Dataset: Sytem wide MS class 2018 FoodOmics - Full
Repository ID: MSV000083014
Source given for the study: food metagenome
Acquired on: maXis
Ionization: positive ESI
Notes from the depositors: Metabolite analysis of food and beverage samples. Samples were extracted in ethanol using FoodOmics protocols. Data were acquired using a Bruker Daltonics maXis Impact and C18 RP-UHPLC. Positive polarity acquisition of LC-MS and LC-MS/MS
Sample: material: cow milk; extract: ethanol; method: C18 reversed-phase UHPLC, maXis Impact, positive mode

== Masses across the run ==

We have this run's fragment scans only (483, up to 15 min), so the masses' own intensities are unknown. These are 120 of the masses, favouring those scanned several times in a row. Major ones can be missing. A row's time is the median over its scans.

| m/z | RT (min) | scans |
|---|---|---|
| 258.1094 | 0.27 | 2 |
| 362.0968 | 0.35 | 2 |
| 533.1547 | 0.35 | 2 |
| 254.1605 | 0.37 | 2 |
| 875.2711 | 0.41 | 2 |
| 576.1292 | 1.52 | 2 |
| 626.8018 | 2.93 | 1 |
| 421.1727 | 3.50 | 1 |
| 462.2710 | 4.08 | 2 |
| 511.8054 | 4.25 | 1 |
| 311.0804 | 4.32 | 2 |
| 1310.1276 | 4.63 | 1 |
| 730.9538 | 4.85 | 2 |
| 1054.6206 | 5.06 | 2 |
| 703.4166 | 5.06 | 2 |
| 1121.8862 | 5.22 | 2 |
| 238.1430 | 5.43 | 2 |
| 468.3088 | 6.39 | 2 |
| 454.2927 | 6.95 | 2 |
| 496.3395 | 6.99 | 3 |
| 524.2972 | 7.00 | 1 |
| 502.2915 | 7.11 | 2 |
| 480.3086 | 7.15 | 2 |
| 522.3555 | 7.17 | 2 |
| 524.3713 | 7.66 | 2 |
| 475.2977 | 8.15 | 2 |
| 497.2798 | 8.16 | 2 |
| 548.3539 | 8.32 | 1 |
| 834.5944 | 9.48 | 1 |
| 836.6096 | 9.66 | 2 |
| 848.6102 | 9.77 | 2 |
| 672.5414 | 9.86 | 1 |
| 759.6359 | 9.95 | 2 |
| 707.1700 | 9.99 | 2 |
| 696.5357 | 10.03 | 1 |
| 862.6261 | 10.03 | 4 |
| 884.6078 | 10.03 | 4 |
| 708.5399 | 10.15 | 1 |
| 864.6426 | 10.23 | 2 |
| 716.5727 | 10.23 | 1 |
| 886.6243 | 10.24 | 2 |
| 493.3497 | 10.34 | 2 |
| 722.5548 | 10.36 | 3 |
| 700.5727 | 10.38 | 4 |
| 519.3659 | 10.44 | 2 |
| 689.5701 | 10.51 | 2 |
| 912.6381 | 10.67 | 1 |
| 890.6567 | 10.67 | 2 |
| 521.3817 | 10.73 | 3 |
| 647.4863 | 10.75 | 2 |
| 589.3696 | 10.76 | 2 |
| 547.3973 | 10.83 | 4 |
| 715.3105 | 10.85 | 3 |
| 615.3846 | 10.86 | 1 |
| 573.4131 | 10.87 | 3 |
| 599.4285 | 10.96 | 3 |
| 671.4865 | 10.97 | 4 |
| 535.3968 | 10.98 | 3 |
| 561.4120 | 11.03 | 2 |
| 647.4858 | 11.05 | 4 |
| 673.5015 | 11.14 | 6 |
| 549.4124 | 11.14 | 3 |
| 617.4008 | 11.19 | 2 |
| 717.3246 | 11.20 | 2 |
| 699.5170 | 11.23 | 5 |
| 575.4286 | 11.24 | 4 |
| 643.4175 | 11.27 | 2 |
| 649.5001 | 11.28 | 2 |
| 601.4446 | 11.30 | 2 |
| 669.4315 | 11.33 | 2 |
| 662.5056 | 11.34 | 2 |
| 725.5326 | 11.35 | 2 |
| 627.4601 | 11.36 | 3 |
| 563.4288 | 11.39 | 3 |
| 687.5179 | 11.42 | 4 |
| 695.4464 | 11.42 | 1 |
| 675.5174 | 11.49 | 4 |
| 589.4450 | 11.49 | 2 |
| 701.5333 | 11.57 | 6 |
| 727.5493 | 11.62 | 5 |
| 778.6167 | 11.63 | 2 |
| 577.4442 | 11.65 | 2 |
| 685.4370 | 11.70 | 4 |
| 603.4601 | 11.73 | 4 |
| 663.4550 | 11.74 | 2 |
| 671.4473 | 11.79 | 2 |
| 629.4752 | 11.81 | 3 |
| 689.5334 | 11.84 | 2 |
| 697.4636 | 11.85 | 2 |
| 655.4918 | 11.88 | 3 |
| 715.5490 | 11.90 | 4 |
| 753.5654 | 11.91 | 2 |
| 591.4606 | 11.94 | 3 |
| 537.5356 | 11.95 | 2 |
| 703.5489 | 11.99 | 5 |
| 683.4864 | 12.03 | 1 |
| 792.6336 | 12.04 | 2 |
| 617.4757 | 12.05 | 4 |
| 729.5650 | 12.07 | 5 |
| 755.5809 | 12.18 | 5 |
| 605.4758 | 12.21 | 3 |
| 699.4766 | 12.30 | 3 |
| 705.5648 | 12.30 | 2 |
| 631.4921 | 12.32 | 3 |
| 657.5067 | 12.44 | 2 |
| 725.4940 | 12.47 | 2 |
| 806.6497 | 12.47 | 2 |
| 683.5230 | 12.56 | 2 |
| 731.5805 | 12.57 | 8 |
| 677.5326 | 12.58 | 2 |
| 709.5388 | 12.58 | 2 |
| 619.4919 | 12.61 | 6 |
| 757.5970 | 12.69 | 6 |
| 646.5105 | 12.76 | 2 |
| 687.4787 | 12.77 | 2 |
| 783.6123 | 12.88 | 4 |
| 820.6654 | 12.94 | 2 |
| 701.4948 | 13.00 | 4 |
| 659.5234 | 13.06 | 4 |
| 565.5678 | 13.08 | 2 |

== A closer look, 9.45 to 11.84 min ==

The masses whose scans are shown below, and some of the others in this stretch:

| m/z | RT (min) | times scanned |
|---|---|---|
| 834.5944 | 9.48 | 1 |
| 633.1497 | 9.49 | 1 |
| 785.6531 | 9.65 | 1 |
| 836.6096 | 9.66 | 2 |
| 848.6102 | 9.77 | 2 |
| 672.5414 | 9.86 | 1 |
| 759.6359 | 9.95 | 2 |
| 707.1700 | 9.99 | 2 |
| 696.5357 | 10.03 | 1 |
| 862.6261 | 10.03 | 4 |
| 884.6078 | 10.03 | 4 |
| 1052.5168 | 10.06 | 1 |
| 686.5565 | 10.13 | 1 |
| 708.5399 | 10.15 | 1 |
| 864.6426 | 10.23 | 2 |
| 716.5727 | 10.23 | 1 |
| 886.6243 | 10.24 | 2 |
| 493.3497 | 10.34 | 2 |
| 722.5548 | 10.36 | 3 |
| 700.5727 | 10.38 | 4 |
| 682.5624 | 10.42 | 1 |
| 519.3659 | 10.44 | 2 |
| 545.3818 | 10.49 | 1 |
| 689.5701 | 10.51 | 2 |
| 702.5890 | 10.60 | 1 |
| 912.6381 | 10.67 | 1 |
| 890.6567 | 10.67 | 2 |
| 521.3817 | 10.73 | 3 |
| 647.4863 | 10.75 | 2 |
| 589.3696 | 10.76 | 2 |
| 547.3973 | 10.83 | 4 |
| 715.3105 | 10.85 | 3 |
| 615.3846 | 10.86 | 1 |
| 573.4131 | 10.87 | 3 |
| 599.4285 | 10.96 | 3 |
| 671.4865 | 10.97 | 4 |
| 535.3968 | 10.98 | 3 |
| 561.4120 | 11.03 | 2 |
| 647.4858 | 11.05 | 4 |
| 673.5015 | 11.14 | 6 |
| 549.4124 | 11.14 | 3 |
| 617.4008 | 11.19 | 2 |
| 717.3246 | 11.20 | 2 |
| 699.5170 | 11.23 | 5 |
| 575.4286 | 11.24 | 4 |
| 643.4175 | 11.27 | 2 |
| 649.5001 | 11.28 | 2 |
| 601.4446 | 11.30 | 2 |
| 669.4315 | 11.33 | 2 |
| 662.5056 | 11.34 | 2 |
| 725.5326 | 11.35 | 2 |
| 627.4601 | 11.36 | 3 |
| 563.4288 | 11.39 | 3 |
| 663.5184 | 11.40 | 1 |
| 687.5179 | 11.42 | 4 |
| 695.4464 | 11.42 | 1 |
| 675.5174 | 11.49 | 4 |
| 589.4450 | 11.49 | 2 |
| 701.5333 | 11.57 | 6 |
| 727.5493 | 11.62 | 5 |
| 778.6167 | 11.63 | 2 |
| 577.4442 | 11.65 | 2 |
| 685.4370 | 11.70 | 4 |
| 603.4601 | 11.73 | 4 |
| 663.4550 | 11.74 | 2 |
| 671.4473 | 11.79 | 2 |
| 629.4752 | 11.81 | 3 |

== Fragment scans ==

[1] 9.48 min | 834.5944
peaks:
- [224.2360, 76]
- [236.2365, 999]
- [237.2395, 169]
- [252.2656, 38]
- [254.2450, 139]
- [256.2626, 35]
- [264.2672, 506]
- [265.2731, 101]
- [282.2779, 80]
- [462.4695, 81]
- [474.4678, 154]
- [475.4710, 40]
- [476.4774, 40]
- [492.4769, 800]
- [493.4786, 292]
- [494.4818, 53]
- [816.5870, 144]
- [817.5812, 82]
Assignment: C44H84NO13+; most likely C44H83NO13 as [M+H]+. No structure assigned. Estimated probability 0.99. Class: Sphingolipids.
Assigned peaks:
  224.2360 C15H30N+
  236.2365 C16H30N+
  254.2450 C16H32NO+
  264.2672 C18H34N+
  282.2779 C18H36NO+
  474.4678 C32H60NO+
  492.4769 C32H62NO2+
  816.5870 C44H82NO12+

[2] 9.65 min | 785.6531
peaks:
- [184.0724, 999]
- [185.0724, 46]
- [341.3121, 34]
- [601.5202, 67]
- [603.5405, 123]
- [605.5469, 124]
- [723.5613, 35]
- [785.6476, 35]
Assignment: Fragments are those of a sphingomyelin. Mass fits SM 40:2;O2, C45H89N2O6P, as [M+H]+. Only the total of carbons and double bonds is known.
Assigned peaks:
  184.0724 C5H15NO4P+
  785.6476 C45H90N2O6P+ (precursor)

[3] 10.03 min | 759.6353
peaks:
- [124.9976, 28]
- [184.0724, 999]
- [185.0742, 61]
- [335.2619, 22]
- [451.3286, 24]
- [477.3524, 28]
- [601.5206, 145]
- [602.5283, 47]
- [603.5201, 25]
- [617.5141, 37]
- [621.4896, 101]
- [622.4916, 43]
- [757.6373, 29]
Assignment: Lipid: SM 38:1;O2 (C43H87N2O6P, [M+H]+).
Assigned peaks:
  184.0724 C5H15NO4P+
  621.4896 C33H70N2O6P+

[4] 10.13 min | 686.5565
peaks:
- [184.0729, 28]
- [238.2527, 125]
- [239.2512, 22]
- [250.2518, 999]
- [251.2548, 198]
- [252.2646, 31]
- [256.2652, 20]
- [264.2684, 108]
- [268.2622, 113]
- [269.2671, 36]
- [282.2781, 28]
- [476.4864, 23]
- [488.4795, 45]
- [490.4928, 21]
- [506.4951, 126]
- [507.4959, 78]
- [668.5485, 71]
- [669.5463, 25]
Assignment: Tentatively the lipid HexCer 33:1;O2 (C39H75NO8, [M+H]+). Estimated probability 0.56.
Assigned peaks:
  238.2527 C16H32N+
  250.2518 C17H32N+
  264.2684 C18H34N+
  268.2622 C17H34NO+
  488.4795 C33H62NO+
  506.4951 C33H64NO2+
  668.5485 C39H74NO7+

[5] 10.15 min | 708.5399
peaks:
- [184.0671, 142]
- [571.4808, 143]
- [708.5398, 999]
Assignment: Comes out with scan 4, and the two masses fit one molecule, C39H75NO8, as [M+H]+ there and [M+Na]+ here. Tentatively the lipid HexCer 33:1;O2 (C39H75NO8, [M+Na]+). This ion alone may not settle the call. Estimated probability 0.52.

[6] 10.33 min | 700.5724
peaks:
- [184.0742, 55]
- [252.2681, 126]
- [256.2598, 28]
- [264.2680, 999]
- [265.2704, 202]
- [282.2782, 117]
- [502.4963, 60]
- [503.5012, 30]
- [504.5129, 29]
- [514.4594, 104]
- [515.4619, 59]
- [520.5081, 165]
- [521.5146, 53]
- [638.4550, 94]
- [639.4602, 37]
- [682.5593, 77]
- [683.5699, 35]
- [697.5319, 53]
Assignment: Level 3: HexCer 18:1;O2/16:0 | C40H77NO8 | [M+H]+.
Assigned peaks:
  252.2681 C17H34N+
  264.2680 C18H34N+
  282.2782 C18H36NO+
  502.4963 C34H64NO+
  515.4619 C31H63O5+
  520.5081 C34H66NO2+
  682.5593 C40H76NO7+

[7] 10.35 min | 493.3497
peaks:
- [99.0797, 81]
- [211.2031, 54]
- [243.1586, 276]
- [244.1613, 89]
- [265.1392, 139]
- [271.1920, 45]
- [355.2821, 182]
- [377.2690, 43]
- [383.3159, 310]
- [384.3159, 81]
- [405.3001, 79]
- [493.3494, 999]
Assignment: Tentative composition C27H50NaO6+.
Assigned peaks:
  99.0797 C6H11O+
  211.2031 C14H27O+
  243.1586 C13H23O4+
  265.1392 C13H22NaO4+
  383.3159 C23H43O4+
  405.3001 C25H41O4+
  493.3494 C27H50NaO6+ (precursor)

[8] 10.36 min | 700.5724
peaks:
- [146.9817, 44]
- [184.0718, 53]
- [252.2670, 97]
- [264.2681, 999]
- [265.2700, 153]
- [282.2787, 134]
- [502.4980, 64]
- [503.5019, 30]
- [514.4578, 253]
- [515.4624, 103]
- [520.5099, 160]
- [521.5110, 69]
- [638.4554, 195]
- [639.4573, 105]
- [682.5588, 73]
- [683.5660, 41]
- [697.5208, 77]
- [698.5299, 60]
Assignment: HexCer 18:1;O2/16:0, C40H77NO8, [M+H]+; hexosylceramide by its class-specific fragments. Double-bond positions are not determined.
Assigned peaks:
  252.2670 C17H34N+
  264.2681 C18H34N+
  282.2787 C18H36NO+
  502.4980 C34H64NO+
  520.5099 C34H66NO2+
  682.5588 C40H76NO7+

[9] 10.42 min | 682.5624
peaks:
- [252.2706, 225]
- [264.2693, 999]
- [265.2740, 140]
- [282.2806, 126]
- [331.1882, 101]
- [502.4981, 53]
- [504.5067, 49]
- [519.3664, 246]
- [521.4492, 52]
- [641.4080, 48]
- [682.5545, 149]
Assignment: Appears at about the same time as scan 6, and together they fit one molecule, C40H77NO8, as [M+H]+ there and [M+H-H2O]+ here. Tentatively the lipid HexCer 34:1;O2 (C40H77NO8, [M+H-H2O]+). This ion alone may not settle the call. Estimated probability 0.52.
Assigned peaks:
  264.2693 C18H34N+
  331.1882 C20H27O4+
  502.4981 C34H64NO+
  682.5545 C40H76NO7+ (precursor)

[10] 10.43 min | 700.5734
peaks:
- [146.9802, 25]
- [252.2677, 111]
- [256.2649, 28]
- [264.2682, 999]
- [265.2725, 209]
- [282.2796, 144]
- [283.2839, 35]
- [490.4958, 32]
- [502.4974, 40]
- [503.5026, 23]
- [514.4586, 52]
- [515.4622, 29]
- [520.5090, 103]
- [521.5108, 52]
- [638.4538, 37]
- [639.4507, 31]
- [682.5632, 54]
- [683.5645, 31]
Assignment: Lipid: HexCer 18:1;O2/16:0 (C40H77NO8, [M+H]+).
Assigned peaks:
  252.2677 C17H34N+
  264.2682 C18H34N+
  282.2796 C18H36NO+
  502.4974 C34H64NO+
  520.5090 C34H66NO2+
  682.5632 C40H76NO7+

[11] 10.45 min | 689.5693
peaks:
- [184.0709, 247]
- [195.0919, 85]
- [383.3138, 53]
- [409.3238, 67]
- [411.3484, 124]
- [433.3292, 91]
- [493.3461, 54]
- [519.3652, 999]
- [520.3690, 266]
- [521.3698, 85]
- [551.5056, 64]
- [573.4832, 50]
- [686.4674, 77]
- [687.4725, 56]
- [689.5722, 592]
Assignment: C41H78NaO6+; most likely C41H78O6 as [M+Na]+. No structure assigned. Estimated probability 0.91. Class: Glycerolipids.
Assigned peaks:
  409.3238 C23H46NaO4+
  411.3484 C25H47O4+
  433.3292 C25H46NaO4+
  493.3461 C27H50NaO6+
  519.3652 C29H52NaO6+
  551.5056 C35H67O4+
  573.4832 C35H66NaO4+
  689.5722 C41H78NaO6+ (precursor)

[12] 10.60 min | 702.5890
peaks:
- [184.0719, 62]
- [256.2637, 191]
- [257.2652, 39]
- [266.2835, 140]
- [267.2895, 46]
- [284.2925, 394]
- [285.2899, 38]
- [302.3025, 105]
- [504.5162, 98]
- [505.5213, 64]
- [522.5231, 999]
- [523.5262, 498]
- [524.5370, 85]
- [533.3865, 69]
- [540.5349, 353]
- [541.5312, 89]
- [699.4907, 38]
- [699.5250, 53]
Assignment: C40H79NO8, [M+H]+: HexCer 34:0;O2 or an isomer (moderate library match). Compound class: hexosylceramide.
Assigned peaks:
  256.2637 C16H34NO+
  266.2835 C18H36N+
  284.2925 C18H38NO+
  504.5162 C34H66NO+
  522.5231 C34H68NO2+
  540.5349 C34H70NO3+

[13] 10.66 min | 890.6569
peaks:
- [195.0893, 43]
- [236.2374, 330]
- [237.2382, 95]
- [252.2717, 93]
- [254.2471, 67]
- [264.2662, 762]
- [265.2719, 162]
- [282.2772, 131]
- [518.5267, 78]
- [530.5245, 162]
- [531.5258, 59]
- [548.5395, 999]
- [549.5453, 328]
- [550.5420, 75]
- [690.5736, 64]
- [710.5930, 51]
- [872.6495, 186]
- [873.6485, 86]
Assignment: C48H92NO13+; most likely C48H91NO13 as [M+H]+. No structure assigned. Estimated probability 0.97. Class: Sphingolipids.
Assigned peaks:
  236.2374 C16H30N+
  254.2471 C16H32NO+
  264.2662 C18H34N+
  282.2772 C18H36NO+
  518.5267 C35H68NO+
  530.5245 C36H68NO+
  548.5395 C36H70NO2+
  710.5930 C42H80NO7+
  872.6495 C48H90NO12+

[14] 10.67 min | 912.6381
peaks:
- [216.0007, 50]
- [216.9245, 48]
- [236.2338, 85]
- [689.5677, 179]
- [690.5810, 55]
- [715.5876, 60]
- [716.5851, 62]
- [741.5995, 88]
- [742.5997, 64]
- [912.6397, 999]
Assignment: Comes out with scan 13, and together they fit one molecule, C48H91NO13, as [M+H]+ there and [M+Na]+ here. Lipid Hex2Cer 36:1;O2 (C48H91NO13, [M+Na]+); chains and positions are not fixed. This ion alone may not settle the call. Estimated probability 0.92.
Assigned peaks:
  236.2338 C14H31NNa+
  742.5997 C46H80NO6+
  912.6397 C48H91NNaO13+ (precursor)

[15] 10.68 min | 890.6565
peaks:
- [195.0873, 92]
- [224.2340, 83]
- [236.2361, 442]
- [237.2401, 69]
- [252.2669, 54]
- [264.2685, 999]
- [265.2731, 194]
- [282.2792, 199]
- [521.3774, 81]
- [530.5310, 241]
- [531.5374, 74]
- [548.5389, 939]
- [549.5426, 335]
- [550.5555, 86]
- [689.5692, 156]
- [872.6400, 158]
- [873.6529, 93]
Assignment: Comes out with scan 14, and the two masses fit one molecule, C48H91NO13, as [M+Na]+ there and [M+H]+ here. So this ion is probably C48H92NO13+.
Assigned peaks:
  236.2361 C16H30N+
  252.2669 C17H34N+
  264.2685 C18H34N+
  282.2792 C18H36NO+
  530.5310 C36H68NO+
  548.5389 C36H70NO2+
  550.5555 C36H72NO2+
  872.6400 C48H90NO12+

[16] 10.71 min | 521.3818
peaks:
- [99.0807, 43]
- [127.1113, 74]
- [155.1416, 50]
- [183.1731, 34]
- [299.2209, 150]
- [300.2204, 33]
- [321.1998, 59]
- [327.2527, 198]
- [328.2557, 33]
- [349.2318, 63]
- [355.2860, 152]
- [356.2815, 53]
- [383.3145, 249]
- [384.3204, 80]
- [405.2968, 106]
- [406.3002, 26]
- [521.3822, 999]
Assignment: C29H54NaO6+; most likely C29H54O6 as [M+Na]+. No structure assigned. Estimated probability 1.00. Class: Glycerolipids.
Assigned peaks:
  99.0807 C6H11O+
  127.1113 C8H15O+
  155.1416 C10H19O+
  183.1731 C12H23O+
  299.2209 C17H31O4+
  321.1998 C17H30NaO4+
  327.2527 C19H35O4+
  349.2318 C19H34NaO4+
  405.2968 C23H42NaO4+
  521.3822 C29H54NaO6+ (precursor)

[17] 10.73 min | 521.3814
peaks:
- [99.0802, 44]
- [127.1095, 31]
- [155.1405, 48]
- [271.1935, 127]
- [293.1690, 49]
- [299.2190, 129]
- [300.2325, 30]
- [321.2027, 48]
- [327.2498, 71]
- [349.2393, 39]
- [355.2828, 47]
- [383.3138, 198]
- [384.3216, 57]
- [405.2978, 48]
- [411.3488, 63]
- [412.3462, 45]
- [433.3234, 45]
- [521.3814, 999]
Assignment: C29H54NaO6+; most likely C29H54O6 as [M+Na]+. No structure assigned. Estimated probability 0.94. Class: Glycerolipids.
Assigned peaks:
  99.0802 C6H11O+
  293.1690 C15H26NaO4+
  321.2027 C17H30NaO4+
  405.2978 C23H42NaO4+
  411.3488 C25H47O4+
  521.3814 C29H54NaO6+ (precursor)

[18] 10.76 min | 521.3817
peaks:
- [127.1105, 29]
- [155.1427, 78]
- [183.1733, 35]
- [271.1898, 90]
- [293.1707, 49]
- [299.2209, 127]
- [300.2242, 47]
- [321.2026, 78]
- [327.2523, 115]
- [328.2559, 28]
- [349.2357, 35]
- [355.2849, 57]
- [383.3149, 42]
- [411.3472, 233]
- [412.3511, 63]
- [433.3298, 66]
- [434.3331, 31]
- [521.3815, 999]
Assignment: C29H54NaO6+; most likely C29H54O6 as [M+Na]+. No structure assigned. Estimated probability 0.98. Class: Glycerolipids.
Assigned peaks:
  127.1105 C8H15O+
  155.1427 C10H19O+
  183.1733 C12H23O+
  271.1898 C15H27O4+
  293.1707 C15H26NaO4+
  299.2209 C17H31O4+
  321.2026 C17H30NaO4+
  327.2523 C19H35O4+
  349.2357 C19H34NaO4+
  355.2849 C21H39O4+
  411.3472 C25H47O4+
  521.3815 C29H54NaO6+ (precursor)

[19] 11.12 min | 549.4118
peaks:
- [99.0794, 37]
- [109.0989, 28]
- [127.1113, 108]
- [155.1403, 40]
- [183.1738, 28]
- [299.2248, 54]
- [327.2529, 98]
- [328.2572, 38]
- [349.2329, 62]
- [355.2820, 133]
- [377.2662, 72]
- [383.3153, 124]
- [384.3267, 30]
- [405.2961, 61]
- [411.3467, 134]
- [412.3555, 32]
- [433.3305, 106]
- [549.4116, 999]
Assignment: C31H58NaO6+; most likely C31H58O6 as [M+Na]+. No structure assigned. Estimated probability 0.97. Class: Glycerolipids.
Assigned peaks:
  99.0794 C6H11O+
  127.1113 C8H15O+
  183.1738 C12H23O+
  327.2529 C19H35O4+
  349.2329 C19H34NaO4+
  377.2662 C21H38NaO4+
  383.3153 C23H43O4+
  405.2961 C23H42NaO4+
  411.3467 C25H47O4+
  433.3305 C25H46NaO4+
  549.4116 C31H58NaO6+ (precursor)

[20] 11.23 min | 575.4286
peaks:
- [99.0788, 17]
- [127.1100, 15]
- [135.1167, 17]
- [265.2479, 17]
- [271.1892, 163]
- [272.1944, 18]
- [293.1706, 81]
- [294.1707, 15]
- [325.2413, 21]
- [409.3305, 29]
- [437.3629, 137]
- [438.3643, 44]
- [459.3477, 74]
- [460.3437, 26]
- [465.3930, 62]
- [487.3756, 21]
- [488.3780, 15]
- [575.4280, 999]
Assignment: C33H60NaO6+; most likely C33H60O6 as [M+Na]+. No structure assigned. Estimated probability 0.99. Class: Glycerolipids.
Assigned peaks:
  99.0788 C6H11O+
  127.1100 C8H15O+
  135.1167 C10H15+
  265.2479 C16H34NaO+
  293.1706 C15H26NaO4+
  437.3629 C27H49O4+
  575.4280 C33H60NaO6+ (precursor)

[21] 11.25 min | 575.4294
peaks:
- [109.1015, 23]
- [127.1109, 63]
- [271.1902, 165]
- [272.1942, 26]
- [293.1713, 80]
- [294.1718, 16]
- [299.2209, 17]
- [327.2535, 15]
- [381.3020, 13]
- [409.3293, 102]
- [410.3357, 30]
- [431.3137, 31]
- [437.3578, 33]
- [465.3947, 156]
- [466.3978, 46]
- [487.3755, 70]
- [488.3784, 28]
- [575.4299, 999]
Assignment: C33H60NaO6+; most likely C33H60O6 as [M+Na]+. No structure assigned. Estimated probability 0.98. Class: Glycerolipids.
Assigned peaks:
  109.1015 C8H13+
  127.1109 C8H15O+
  271.1902 C15H27O4+
  299.2209 C17H31O4+
  327.2535 C19H35O4+
  431.3137 C25H44NaO4+
  465.3947 C29H53O4+
  575.4299 C33H60NaO6+ (precursor)

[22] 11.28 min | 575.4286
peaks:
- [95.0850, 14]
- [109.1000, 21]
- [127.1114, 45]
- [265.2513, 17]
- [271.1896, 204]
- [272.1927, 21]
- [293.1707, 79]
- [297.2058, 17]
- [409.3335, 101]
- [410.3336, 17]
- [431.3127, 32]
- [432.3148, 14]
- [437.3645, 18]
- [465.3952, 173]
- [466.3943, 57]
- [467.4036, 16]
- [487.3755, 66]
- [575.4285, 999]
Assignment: C33H60NaO6+; most likely C33H60O6 as [M+Na]+. No structure assigned. Estimated probability 0.98. Class: Glycerolipids.
Assigned peaks:
  95.0850 C7H11+
  109.1000 C8H13+
  127.1114 C8H15O+
  271.1896 C15H27O4+
  293.1707 C15H26NaO4+
  297.2058 C17H29O4+
  431.3127 C25H44NaO4+
  437.3645 C27H49O4+
  465.3952 C29H53O4+
  467.4036 C27H56NaO4+
  575.4285 C33H60NaO6+ (precursor)

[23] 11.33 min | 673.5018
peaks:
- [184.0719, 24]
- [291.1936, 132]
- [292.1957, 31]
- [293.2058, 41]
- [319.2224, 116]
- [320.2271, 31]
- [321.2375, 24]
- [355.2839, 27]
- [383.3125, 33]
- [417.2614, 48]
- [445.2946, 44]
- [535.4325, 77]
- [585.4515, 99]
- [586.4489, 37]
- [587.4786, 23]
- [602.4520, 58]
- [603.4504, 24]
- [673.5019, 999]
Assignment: Tentative composition C39H70NaO7+. A better scan would help confirm this. Estimated probability 0.66.
Assigned peaks:
  293.2058 C16H30NaO3+
  319.2224 C18H32NaO3+
  321.2375 C18H34NaO3+
  355.2839 C21H39O4+
  417.2614 C23H38NaO5+
  445.2946 C25H42NaO5+
  673.5019 C39H70NaO7+ (precursor)

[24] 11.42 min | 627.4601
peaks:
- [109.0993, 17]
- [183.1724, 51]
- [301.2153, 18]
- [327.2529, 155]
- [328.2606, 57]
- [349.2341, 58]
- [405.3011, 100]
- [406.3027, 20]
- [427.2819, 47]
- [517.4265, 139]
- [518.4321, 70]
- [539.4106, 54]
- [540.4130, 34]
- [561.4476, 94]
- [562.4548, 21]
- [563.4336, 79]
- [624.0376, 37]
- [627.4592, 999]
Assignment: C37H64NaO6+; most likely C37H64O6 as [M+Na]+. No structure assigned. Estimated probability 0.95. Class: Glycerolipids.
Assigned peaks:
  183.1724 C12H23O+
  301.2153 C20H29O2+
  327.2529 C19H35O4+
  405.3011 C25H41O4+
  427.2819 C25H40NaO4+
  517.4265 C33H57O4+
  539.4106 C35H55O4+
  627.4592 C37H64NaO6+ (precursor)

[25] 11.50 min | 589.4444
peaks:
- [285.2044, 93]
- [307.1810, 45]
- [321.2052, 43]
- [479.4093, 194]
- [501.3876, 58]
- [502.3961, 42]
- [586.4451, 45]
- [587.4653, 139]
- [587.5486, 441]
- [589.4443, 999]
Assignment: Tentative composition C34H62NaO6+.

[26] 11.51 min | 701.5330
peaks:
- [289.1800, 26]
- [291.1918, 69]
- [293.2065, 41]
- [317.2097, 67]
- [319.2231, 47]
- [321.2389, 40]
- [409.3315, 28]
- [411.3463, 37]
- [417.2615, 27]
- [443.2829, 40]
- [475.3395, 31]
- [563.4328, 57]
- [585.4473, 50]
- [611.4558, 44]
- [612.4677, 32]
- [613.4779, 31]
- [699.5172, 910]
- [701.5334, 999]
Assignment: Tentative composition C41H74NaO7+. A better scan would help confirm this.

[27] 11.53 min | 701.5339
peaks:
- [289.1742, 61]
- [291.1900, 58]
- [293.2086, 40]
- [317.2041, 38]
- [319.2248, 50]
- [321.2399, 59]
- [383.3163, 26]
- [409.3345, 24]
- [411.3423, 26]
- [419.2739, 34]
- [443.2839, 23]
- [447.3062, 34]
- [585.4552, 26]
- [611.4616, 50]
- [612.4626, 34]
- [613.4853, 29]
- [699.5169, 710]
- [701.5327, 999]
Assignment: Tentative composition C41H74NaO7+. A better scan would help confirm this.

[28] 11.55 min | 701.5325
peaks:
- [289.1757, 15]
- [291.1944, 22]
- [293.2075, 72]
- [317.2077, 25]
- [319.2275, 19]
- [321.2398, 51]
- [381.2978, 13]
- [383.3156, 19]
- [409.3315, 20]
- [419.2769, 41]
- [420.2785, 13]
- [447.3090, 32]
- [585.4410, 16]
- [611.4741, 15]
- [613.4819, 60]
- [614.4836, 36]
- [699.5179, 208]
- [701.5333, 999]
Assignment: Tentative composition C41H74NaO7+. A better scan would help confirm this. Estimated probability 0.80.
Assigned peaks:
  289.1757 C16H26NaO3+
  293.2075 C16H30NaO3+
  319.2275 C20H31O3+
  383.3156 C23H43O4+
  409.3315 C25H45O4+
  701.5333 C41H74NaO7+ (precursor)

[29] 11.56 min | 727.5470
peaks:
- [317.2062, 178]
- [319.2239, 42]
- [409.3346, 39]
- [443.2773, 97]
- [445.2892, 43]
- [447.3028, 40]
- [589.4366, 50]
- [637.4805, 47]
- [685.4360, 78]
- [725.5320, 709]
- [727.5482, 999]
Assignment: Tentative formulas, best first: C40H75N2O9+, score 0.11. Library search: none.

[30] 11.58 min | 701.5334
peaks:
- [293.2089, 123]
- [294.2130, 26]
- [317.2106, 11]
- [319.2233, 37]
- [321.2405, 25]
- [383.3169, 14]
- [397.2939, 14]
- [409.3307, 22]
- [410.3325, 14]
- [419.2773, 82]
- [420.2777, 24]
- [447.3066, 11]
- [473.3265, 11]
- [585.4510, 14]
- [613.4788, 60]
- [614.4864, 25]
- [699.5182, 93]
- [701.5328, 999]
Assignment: Tentative composition C41H74NaO7+.
Assigned peaks:
  317.2106 C20H29O3+
  383.3169 C23H43O4+
  585.4510 C35H62NaO5+
  701.5328 C41H74NaO7+ (precursor)

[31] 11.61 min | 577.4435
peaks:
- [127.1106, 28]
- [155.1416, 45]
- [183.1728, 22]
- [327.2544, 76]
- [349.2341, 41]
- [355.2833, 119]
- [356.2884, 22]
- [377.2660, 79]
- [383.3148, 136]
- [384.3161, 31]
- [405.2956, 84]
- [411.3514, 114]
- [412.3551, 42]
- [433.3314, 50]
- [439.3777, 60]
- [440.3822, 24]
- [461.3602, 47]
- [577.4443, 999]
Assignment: C33H62NaO6+; most likely C33H62O6 as [M+Na]+. No structure assigned. Estimated probability 0.97. Class: Glycerolipids.
Assigned peaks:
  127.1106 C8H15O+
  155.1416 C10H19O+
  183.1728 C12H23O+
  327.2544 C19H35O4+
  349.2341 C19H34NaO4+
  377.2660 C21H38NaO4+
  405.2956 C23H42NaO4+
  461.3602 C27H50NaO4+
  577.4443 C33H62NaO6+ (precursor)

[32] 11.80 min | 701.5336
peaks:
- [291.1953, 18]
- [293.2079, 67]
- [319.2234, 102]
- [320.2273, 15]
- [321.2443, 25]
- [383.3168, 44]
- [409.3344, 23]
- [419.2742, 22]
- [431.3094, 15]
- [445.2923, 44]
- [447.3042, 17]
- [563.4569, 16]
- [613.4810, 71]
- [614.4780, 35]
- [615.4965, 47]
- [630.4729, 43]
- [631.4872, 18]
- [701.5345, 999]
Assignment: Tentative composition C41H74NaO7+.
Assigned peaks:
  291.1953 C18H27O3+
  383.3168 C23H43O4+
  431.3094 C25H44NaO4+
  445.2923 C25H42NaO5+
  447.3042 C25H44NaO5+
  701.5345 C41H74NaO7+ (precursor)

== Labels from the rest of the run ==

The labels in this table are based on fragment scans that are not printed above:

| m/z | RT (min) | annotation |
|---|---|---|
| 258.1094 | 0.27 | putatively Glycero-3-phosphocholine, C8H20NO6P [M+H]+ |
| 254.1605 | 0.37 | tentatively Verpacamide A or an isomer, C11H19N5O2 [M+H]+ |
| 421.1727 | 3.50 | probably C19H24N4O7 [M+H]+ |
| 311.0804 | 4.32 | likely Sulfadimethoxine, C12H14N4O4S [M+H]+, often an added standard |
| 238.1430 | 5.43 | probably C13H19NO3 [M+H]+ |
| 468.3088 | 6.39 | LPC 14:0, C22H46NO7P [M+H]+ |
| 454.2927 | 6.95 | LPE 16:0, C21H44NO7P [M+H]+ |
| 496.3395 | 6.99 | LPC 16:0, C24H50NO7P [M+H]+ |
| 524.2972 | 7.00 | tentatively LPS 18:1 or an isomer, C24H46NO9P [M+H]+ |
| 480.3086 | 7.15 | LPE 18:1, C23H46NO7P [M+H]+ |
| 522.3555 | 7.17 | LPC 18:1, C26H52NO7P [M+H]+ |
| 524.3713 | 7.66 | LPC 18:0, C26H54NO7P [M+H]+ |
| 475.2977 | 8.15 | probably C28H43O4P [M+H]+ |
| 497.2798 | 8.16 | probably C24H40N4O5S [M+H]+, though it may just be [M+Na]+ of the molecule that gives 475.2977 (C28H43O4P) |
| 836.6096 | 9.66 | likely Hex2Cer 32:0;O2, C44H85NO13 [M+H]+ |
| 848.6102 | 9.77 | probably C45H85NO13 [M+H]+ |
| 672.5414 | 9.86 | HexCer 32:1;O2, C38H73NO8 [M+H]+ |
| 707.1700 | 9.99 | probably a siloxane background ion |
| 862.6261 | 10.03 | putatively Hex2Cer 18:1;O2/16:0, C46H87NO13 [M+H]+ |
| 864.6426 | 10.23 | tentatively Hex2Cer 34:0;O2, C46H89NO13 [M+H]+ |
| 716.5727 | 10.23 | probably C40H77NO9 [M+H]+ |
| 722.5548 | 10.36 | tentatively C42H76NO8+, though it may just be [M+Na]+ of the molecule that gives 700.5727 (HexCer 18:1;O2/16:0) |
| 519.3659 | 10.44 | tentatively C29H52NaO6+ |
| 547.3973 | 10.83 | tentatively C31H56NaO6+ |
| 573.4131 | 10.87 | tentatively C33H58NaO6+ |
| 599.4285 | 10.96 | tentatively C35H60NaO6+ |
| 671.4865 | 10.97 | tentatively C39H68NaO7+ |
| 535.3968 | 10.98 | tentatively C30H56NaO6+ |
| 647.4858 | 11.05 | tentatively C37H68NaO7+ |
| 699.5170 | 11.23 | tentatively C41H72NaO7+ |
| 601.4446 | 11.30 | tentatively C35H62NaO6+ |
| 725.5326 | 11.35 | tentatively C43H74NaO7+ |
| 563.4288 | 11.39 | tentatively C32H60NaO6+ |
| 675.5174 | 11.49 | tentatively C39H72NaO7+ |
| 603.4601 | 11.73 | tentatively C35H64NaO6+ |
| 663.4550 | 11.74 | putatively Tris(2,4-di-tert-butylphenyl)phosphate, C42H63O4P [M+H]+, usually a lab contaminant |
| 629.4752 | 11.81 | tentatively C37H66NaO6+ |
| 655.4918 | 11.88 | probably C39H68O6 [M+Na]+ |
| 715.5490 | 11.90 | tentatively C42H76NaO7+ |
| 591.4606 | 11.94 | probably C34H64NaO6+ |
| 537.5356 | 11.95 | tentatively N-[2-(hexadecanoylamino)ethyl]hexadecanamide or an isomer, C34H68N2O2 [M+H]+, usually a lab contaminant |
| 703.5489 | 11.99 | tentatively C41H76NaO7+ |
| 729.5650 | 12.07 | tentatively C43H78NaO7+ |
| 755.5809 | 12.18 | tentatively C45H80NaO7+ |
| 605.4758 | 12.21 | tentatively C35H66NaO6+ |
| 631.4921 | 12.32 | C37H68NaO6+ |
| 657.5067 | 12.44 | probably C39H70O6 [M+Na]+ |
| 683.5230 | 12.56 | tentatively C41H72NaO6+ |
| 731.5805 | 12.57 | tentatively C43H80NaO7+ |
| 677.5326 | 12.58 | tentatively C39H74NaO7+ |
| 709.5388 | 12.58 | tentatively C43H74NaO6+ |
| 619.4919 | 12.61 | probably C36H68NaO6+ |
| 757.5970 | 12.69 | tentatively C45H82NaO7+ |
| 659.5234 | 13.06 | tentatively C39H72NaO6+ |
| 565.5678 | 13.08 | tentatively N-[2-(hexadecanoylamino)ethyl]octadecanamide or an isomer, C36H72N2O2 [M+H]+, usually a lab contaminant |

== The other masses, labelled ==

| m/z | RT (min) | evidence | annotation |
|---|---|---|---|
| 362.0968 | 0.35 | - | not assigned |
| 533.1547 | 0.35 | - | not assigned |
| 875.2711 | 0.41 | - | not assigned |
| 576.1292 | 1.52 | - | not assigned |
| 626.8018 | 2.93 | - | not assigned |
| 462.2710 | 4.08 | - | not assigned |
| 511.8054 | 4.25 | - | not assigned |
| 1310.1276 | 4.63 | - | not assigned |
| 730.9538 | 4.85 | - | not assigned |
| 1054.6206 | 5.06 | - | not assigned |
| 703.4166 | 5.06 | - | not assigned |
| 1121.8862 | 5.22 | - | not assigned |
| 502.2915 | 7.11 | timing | probably [M+Na]+ of the molecule that gives 480.3086 (LPE 18:1) |
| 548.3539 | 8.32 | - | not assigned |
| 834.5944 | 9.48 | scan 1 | probably C44H83NO13 [M+H]+ |
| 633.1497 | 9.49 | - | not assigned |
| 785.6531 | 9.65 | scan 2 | SM 40:2;O2, C45H89N2O6P [M+H]+ |
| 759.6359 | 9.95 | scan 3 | SM 38:1;O2, C43H87N2O6P [M+H]+ |
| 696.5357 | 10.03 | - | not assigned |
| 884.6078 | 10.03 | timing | probably [M+Na]+ of the molecule that gives 862.6261 (putatively Hex2Cer 18:1;O2/16:0) |
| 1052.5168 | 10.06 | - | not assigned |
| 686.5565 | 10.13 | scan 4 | tentatively HexCer 33:1;O2, C39H75NO8 [M+H]+ |
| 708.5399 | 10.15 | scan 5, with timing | probably [M+Na]+ of the molecule that gives 686.5565 (tentatively HexCer 33:1;O2) |
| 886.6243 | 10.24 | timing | probably [M+Na]+ of the molecule that gives 864.6426 (tentatively Hex2Cer 34:0;O2) |
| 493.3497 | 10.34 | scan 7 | tentatively C27H50NaO6+ |
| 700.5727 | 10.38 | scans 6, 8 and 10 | HexCer 18:1;O2/16:0, C40H77NO8 [M+H]+ |
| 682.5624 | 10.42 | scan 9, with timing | probably [M+H-H2O]+ of the molecule that gives 700.5727 (HexCer 18:1;O2/16:0) |
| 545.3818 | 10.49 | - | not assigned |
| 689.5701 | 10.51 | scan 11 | probably C41H78O6 [M+Na]+ |
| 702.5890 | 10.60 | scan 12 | tentatively HexCer 34:0;O2 or an isomer, C40H79NO8 [M+H]+ |
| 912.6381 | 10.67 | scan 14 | likely Hex2Cer 36:1;O2, C48H91NO13 [M+Na]+ |
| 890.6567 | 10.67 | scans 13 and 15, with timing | probably [M+H]+ of the molecule that gives 912.6381 (likely Hex2Cer 36:1;O2) |
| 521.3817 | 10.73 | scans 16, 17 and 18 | probably C29H54O6 [M+Na]+ |
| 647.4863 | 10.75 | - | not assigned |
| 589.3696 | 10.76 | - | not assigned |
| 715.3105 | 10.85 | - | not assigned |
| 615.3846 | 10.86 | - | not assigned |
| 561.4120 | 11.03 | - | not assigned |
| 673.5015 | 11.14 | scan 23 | tentatively C39H70NaO7+ |
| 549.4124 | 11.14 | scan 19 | probably C31H58O6 [M+Na]+ |
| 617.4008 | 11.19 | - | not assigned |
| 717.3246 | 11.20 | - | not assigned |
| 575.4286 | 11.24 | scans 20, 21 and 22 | probably C33H60O6 [M+Na]+ |
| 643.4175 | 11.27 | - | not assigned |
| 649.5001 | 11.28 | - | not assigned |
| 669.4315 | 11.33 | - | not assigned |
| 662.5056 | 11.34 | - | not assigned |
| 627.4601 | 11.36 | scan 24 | probably C37H64O6 [M+Na]+ |
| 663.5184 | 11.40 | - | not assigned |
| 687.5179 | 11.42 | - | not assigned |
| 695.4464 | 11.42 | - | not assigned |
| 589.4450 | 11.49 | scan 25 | tentatively C34H62NaO6+ |
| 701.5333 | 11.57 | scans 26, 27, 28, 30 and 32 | tentatively C41H74NaO7+ |
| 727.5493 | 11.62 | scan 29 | not assigned |
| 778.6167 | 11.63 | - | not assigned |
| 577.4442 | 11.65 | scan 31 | probably C33H62O6 [M+Na]+ |
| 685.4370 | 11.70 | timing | probably [M+Na]+ of the molecule that gives 663.4550 (putatively Tris(2,4-di-tert-butylphenyl)phosphate), usually a lab contaminant |
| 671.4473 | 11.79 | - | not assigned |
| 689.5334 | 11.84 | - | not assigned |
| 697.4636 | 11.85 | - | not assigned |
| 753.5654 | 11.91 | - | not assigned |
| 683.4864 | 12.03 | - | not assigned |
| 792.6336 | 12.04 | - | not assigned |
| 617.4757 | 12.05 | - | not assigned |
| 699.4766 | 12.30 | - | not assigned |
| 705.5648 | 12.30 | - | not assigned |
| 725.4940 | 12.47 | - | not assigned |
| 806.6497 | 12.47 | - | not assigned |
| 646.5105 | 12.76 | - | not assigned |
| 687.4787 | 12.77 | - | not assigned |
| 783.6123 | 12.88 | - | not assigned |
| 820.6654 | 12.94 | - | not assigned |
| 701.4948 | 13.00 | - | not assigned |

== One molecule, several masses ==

- At 7.15 min, 2 masses probably come from one molecule, LPE 18:1 (C23H46NO7P): 480.3086 [M+H]+ and 502.2915 [M+Na]+.
- At 10.03 min, 2 masses probably come from one molecule, putatively Hex2Cer 18:1;O2/16:0 (C46H87NO13): 862.6261 [M+H]+ and 884.6078 [M+Na]+.
- At 10.13 min, 2 masses probably come from one molecule, tentatively HexCer 33:1;O2 (C39H75NO8): 686.5565 [M+H]+ and 708.5399 [M+Na]+.
- At 10.23 min, 2 masses probably come from one molecule, tentatively Hex2Cer 34:0;O2 (C46H89NO13): 864.6426 [M+H]+ and 886.6243 [M+Na]+.
- At 10.38 min, 2 masses probably come from one molecule, HexCer 18:1;O2/16:0 (C40H77NO8): 700.5727 [M+H]+ and 682.5624 [M+H-H2O]+.
- At 10.67 min, 2 masses probably come from one molecule, likely Hex2Cer 36:1;O2 (C48H91NO13): 912.6381 [M+Na]+ and 890.6567 [M+H]+.
- At 11.74 min, 2 masses probably come from one molecule, putatively Tris(2,4-di-tert-butylphenyl)phosphate (C42H63O4P), usually a lab contaminant: 663.4550 [M+H]+ and 685.4370 [M+Na]+.